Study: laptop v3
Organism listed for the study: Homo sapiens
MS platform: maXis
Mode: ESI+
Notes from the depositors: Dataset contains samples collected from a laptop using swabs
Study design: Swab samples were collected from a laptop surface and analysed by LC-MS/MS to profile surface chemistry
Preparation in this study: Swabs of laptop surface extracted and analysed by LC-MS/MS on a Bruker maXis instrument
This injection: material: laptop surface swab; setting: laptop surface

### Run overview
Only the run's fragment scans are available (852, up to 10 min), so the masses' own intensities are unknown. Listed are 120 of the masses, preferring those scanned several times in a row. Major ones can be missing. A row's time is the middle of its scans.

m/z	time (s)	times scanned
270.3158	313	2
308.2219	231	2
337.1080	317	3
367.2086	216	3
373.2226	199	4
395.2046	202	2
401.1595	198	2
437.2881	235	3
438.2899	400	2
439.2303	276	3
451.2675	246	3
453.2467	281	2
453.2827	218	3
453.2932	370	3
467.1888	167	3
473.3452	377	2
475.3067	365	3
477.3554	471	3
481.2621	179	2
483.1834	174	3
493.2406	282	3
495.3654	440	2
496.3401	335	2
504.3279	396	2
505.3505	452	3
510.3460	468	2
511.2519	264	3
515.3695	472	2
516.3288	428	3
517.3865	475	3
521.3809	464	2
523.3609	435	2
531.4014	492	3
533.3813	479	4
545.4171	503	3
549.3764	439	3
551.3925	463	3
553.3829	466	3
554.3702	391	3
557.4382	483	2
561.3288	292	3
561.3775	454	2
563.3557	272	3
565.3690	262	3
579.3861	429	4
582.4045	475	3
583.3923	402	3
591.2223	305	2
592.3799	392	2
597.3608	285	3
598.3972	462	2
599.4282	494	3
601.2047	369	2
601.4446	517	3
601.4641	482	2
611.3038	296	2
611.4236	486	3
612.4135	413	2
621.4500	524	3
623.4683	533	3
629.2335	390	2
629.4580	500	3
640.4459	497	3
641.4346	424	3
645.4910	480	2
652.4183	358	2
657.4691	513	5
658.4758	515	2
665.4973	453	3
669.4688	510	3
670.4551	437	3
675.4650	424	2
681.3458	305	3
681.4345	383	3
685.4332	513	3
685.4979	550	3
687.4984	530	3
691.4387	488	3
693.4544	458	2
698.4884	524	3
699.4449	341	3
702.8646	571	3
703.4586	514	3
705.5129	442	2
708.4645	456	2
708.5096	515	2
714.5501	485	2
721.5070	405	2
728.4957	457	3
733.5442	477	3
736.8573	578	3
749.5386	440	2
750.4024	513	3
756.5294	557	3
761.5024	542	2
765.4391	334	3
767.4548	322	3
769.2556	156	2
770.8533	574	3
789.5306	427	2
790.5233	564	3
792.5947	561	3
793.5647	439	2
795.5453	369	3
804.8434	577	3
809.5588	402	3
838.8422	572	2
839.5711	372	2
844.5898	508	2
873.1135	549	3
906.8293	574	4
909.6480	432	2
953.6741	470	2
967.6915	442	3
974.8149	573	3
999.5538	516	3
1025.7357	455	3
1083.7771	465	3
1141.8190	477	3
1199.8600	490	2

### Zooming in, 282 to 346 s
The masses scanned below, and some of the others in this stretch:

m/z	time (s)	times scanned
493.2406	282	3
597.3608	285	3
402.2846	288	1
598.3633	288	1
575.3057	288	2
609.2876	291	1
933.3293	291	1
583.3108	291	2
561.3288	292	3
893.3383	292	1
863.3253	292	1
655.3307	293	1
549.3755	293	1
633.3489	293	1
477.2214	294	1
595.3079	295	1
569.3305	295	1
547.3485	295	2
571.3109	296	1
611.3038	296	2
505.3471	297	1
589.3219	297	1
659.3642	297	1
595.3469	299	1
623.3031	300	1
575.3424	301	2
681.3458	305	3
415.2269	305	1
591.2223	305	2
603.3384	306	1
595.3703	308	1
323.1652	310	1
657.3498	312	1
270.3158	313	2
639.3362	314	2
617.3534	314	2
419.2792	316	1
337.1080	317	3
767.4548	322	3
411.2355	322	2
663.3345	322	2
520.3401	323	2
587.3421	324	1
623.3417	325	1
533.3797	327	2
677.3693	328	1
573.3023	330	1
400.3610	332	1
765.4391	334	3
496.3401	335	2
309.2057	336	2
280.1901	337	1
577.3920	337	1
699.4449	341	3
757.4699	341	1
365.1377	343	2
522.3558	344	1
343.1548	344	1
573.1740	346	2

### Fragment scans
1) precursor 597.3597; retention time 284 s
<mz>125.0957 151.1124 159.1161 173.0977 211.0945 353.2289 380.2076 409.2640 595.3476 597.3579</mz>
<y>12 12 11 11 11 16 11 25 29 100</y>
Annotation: Fragments with one fitting formula: 159.1161 C12H15+, 151.1124 C10H15O+.

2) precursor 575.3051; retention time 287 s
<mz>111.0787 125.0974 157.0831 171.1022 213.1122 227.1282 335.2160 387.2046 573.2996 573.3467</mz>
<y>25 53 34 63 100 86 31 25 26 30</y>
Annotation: Ion formula probably C28H47O12+. A better scan would help confirm this.

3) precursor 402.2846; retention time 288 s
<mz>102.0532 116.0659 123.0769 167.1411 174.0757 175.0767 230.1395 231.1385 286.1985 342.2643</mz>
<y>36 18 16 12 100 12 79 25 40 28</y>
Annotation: Ion formula probably C21H40NO6+.

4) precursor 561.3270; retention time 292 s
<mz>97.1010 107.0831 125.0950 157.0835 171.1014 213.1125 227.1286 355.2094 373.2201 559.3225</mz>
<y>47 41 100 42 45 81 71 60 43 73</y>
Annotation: Ion formula probably C28H49O11+.

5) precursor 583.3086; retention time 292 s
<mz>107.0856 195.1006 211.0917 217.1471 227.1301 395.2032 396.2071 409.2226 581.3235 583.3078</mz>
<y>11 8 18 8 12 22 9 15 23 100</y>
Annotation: Ion formula probably C28H48NaO11+. This ion alone may not settle the call.

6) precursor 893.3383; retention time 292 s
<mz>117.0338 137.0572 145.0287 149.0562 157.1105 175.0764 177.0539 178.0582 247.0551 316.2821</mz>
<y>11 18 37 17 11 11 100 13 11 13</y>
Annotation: Ion formula probably C50H53O15+. Confidence 0.55.
Annotated peaks: 117.0338 = C8H5O+; 145.0287 = C9H5O2+; 177.0539 = C10H9O3+

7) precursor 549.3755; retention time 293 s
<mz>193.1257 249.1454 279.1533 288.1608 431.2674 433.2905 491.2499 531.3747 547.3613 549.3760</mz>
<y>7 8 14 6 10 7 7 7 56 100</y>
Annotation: Ion formula probably C32H53O7+. A better scan would help confirm this.

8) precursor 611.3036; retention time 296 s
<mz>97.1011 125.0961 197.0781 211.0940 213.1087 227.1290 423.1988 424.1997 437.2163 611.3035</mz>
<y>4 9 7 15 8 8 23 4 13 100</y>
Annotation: Ion formula probably C29H48NaO12+.
Annotated peaks: 97.1011 = C7H13+; 125.0961 = C8H13O+; 197.0781 = C8H14NaO4+; 211.0940 = C9H16NaO4+; 213.1087 = C9H18NaO4+; 227.1290 = C12H19O4+; 611.3035 = precursor

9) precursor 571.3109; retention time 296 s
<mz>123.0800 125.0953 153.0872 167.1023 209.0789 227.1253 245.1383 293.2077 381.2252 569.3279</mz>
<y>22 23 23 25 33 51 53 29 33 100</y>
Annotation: Ion formula probably C29H47O11+. This ion alone may not settle the call.

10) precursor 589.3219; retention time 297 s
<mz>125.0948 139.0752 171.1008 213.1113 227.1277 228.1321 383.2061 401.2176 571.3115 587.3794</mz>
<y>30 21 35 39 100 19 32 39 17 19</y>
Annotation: Ion formula probably C29H49O12+.
Annotated peaks: 139.0752 = C8H11O2+; 171.1008 = C9H15O3+; 213.1113 = C11H17O4+; 227.1277 = C12H19O4+; 383.2061 = C20H31O7+; 401.2176 = C20H33O8+; 571.3115 = C29H47O11+

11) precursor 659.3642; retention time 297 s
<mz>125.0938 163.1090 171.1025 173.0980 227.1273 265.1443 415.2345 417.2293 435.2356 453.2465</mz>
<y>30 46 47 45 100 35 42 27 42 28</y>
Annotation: Not annotated.

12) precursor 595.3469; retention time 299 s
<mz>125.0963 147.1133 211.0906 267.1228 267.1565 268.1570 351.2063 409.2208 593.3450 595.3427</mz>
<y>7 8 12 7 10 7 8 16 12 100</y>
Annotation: Fragments with one fitting formula: 125.0963 C8H13O+.

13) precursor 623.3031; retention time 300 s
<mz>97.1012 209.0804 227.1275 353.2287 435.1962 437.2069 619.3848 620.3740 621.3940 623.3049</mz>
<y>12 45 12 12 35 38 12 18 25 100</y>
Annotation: Fragments with one fitting formula: 97.1012 C7H13+.

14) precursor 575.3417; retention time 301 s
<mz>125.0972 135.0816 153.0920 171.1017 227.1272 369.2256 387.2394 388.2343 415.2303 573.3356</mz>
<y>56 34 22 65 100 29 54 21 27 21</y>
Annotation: Ion formula probably C29H51O11+.
Annotated peaks: 171.1017 = C9H15O3+; 227.1272 = C12H19O4+; 369.2256 = C20H33O6+; 387.2394 = C20H35O7+; 415.2303 = C21H35O8+

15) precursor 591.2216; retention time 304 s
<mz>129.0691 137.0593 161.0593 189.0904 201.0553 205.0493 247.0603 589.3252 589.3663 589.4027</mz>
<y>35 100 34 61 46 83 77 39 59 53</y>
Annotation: Ion formula probably C31H36NaO10+. A better scan would help confirm this. Confidence 0.75.
Annotated peaks: 129.0691 = C10H9+; 137.0593 = C8H9O2+; 161.0593 = C10H9O2+; 189.0904 = C12H13O2+; 201.0553 = C12H9O3+; 205.0493 = C11H9O4+; 247.0603 = C13H11O5+

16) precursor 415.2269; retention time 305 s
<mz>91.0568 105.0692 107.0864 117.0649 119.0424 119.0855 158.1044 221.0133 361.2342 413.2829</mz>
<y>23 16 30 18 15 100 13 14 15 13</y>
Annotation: Fragments with one fitting formula: 119.0855 C9H11+, 117.0649 C4H9N2O2+, 107.0864 C8H11+, 105.0692 C8H9+.

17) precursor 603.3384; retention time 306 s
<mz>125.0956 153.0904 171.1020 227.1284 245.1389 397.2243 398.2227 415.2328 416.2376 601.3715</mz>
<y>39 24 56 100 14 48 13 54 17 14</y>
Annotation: Ion formula probably C30H51O12+.
Annotated peaks: 125.0956 = C8H13O+; 153.0904 = C9H13O2+; 171.1020 = C9H15O3+; 227.1284 = C12H19O4+; 245.1389 = C12H21O5+; 397.2243 = C21H33O7+; 415.2328 = C21H35O8+

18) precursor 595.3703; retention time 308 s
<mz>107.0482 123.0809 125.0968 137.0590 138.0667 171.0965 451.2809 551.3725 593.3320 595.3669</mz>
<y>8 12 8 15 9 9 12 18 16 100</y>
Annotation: Fragments with one fitting formula: 125.0968 C8H13O+, 123.0809 C8H11O+.

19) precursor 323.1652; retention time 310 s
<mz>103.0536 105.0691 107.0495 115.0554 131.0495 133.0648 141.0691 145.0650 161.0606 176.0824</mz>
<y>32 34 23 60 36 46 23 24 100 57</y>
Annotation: Ion formula probably C21H23O3+. A better scan would help confirm this. Confidence 0.82.
Annotated peaks: 103.0536 = C8H7+; 105.0691 = C8H9+; 107.0495 = C7H7O+; 131.0495 = C9H7O+; 133.0648 = C9H9O+; 141.0691 = C11H9+; 145.0650 = C10H9O+; 161.0606 = C10H9O2+; 176.0824 = C11H12O2+•

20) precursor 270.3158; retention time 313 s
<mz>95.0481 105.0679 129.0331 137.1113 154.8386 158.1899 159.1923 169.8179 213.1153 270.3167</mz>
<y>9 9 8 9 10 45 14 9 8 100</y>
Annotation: The ion is C18H40N+.

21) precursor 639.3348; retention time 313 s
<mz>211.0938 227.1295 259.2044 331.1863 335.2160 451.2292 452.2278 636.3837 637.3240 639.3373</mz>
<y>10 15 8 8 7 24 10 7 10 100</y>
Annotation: Ion formula probably C31H52NaO12+. This ion alone may not settle the call. Confidence 0.78.
Annotated peaks: 211.0938 = C9H16NaO4+; 331.1863 = C18H28NaO4+; 451.2292 = C22H36NaO8+; 639.3373 = precursor

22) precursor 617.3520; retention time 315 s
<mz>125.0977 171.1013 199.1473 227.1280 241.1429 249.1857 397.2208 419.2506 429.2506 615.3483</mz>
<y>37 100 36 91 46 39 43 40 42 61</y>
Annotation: Ion formula probably C31H53O12+. A better scan would help confirm this.

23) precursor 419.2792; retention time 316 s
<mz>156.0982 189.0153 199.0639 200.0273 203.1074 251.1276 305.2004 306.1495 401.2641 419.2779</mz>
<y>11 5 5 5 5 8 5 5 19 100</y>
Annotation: Ion formula probably C25H39O5+.

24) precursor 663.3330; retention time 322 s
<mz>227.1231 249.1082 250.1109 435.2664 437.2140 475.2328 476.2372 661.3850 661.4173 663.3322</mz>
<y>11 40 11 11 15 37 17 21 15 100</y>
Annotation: No confident match or formula.

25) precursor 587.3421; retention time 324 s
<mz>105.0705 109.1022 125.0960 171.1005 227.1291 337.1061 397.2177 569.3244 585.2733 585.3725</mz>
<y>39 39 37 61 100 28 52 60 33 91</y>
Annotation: Ion formula probably C30H51O11+. This spectrum alone may not be enough to confirm it.

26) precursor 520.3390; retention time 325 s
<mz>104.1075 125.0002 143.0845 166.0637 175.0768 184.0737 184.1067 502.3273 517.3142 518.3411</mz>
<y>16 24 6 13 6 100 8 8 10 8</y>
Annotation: Level 3: LPC 18:2 | C26H50NO7P | [M+H]+.
Annotated peaks: 104.1075 = C5H14NO+; 125.0002 = C2H6O4P+; 143.0845 = C11H11+; 166.0637 = C5H13NO3P+; 184.0737 = C5H15NO4P+; 502.3273 = C26H49NO6P+

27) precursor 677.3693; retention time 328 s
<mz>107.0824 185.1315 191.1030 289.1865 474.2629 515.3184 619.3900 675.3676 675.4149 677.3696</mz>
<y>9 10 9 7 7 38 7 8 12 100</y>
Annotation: Ion formula probably C31H58NaO14+. A better scan would help confirm this. Confidence 0.76.
Annotated peaks: 185.1315 = C14H17+; 191.1030 = C10H16NaO2+; 515.3184 = C25H48NaO9+; 677.3696 = precursor

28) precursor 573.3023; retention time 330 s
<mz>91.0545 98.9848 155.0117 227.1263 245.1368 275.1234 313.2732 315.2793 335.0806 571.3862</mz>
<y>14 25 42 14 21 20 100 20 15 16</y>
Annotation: A weak lead: LPI 16:0, C25H49O12P, [M+H]+. Confidence 0.67.
Annotated peaks: 91.0545 = C7H7+; 98.9848 = H4O4P+; 227.1263 = C12H19O4+; 245.1368 = C12H21O5+; 313.2732 = C19H37O3+

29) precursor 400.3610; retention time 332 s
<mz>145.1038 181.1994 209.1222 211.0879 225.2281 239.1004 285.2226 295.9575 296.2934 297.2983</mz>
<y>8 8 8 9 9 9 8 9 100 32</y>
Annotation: Ion formula probably C23H47N2O3+. The selected precursor is its M+1 isotope peak. Confidence 0.56.

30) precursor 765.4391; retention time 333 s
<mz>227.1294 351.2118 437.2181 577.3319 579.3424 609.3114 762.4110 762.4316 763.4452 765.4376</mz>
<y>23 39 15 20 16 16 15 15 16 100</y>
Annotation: Not annotated.

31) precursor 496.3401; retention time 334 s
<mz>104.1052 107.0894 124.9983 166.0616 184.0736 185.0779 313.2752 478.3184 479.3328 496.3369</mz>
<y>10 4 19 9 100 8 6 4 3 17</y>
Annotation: The ion is C24H51NO7P+. A better scan would help confirm this. Confidence 0.97.
Annotated peaks: 184.0736 = C5H15NO4P+; 313.2752 = C19H37O3+; 496.3369 = precursor

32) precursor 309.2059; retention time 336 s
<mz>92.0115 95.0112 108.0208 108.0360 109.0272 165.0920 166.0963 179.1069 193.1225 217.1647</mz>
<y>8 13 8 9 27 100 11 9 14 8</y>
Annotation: Ion formula probably C18H29O4+. A better scan would help confirm this. Confidence 0.83.
Annotated peaks: 165.0920 = C10H13O2+; 179.1069 = C11H15O2+; 193.1225 = C12H17O2+

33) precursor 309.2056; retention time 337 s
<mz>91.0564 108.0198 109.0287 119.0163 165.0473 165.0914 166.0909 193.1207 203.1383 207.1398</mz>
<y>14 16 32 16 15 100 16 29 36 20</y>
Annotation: Ion formula probably C18H29O4+. Some main peaks are unassigned, so the spectrum may be mixed.

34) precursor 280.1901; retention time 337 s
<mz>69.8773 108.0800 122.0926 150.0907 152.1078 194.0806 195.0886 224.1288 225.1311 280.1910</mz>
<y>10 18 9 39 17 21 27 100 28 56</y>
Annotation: Ion C16H26NO3+, likely [M+H]+ of C16H25NO3; structure open. Confidence 0.94.
Annotated peaks: 108.0800 = C7H10N+; 150.0907 = C9H12NO+; 152.1078 = C9H14NO+; 194.0806 = C10H12NO3+; 195.0886 = C10H13NO3+•; 224.1288 = C12H18NO3+; 280.1910 = precursor

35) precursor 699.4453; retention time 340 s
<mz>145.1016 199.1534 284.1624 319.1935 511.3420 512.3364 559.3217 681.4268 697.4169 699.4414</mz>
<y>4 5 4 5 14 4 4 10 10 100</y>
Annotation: Fragments with one fitting formula: 145.1016 C11H13+.

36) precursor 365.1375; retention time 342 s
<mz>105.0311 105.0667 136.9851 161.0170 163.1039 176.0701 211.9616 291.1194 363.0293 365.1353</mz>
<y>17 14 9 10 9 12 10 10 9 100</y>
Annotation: Ion formula probably C20H22NaO5+. This ion alone may not settle the call.

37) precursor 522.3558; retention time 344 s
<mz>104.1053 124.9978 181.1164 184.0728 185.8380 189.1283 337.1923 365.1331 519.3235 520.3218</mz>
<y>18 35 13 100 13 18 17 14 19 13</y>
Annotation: The ion is C26H53NO7P+. Some main peaks are unassigned, so the spectrum may be mixed.

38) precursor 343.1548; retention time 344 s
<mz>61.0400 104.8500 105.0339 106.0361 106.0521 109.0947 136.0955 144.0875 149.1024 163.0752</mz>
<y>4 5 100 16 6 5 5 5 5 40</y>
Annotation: Tentatively Di(propylene glycol) dibenzoate, CC(COCC(C)OC(=O)c1ccccc1)OC(=O)c1ccccc1 (C20H22O5, [M+H]+). Confidence 0.58. Likely class: Benzene and substituted derivatives.
Annotated peaks: 105.0339 = C7H5O+; 163.0752 = C10H11O2+
Possible structures for C20H22O5 [M+H]+ (probability): Di(propylene glycol) dibenzoate, CC(COCC(C)OC(=O)c1ccccc1)OC(=O)c1ccccc1 (0.58); 2-(2-benzoyloxypropoxy)propyl benzoate, CC(COC(=O)c1ccccc1)OCC(C)OC(=O)c1ccccc1 (0.15); 3-(3-benzoyloxypropoxy)propyl benzoate, O=C(OCCCOCCCOC(=O)c1ccccc1)c1ccccc1 (0.11); 2-(1-benzoyloxypropan-2-yloxy)propyl benzoate, CC(COC(=O)c1ccccc1)OC(C)COC(=O)c1ccccc1 (0.06); not listed (0.10)

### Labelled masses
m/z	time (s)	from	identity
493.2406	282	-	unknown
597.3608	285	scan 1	unknown
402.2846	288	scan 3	tentatively C21H40NO6+
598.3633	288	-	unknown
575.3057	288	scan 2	tentatively C28H47O12+
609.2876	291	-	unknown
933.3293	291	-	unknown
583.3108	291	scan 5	tentatively C28H48NaO11+
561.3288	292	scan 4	tentatively C28H49O11+
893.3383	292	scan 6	tentatively C50H53O15+
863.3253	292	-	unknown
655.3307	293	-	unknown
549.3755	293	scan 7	tentatively C32H53O7+
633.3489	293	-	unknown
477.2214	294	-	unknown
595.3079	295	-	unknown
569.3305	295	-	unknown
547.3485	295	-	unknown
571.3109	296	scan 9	tentatively C29H47O11+
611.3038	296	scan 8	tentatively C29H48NaO12+
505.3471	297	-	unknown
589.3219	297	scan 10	tentatively C29H49O12+
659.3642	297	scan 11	unknown
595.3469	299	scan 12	unknown
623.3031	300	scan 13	unknown
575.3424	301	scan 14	tentatively C29H51O11+
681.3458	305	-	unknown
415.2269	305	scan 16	unknown
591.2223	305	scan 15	tentatively C31H36NaO10+
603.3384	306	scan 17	tentatively C30H51O12+
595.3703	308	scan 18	unknown
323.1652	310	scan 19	tentatively C21H23O3+
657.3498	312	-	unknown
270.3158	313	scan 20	probably C18H40N+
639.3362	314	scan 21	tentatively C31H52NaO12+
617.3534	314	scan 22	tentatively C31H53O12+
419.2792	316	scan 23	tentatively C25H39O5+
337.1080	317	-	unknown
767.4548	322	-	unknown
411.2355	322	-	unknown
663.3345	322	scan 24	unknown
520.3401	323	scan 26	LPC 18:2, C26H50NO7P [M+H]+
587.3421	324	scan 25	tentatively C30H51O11+
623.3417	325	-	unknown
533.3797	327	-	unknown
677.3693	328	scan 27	tentatively C31H58NaO14+
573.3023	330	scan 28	tentatively LPI 16:0, C25H49O12P [M+H]+
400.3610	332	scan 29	perhaps an isotope peak of C23H47N2O3+
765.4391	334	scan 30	unknown
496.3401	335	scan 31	probably C24H51NO7P+
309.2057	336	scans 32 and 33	tentatively C18H29O4+
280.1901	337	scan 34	probably C16H25NO3 [M+H]+
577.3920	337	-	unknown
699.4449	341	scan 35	unknown
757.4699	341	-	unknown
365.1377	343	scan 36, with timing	probably [M+Na]+ of the molecule that gives 343.1548 (tentatively Di(propylene glycol) dibenzoate), usually a lab contaminant
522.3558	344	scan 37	probably C26H53NO7P+ (the spectrum may be mixed)
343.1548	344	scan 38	tentatively Di(propylene glycol) dibenzoate, C20H22O5 [M+H]+, usually a lab contaminant
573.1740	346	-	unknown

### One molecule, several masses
- At 344 s, 2 masses probably come from one molecule, tentatively Di(propylene glycol) dibenzoate (C20H22O5), usually a lab contaminant: 343.1548 [M+H]+ and 365.1377 [M+Na]+.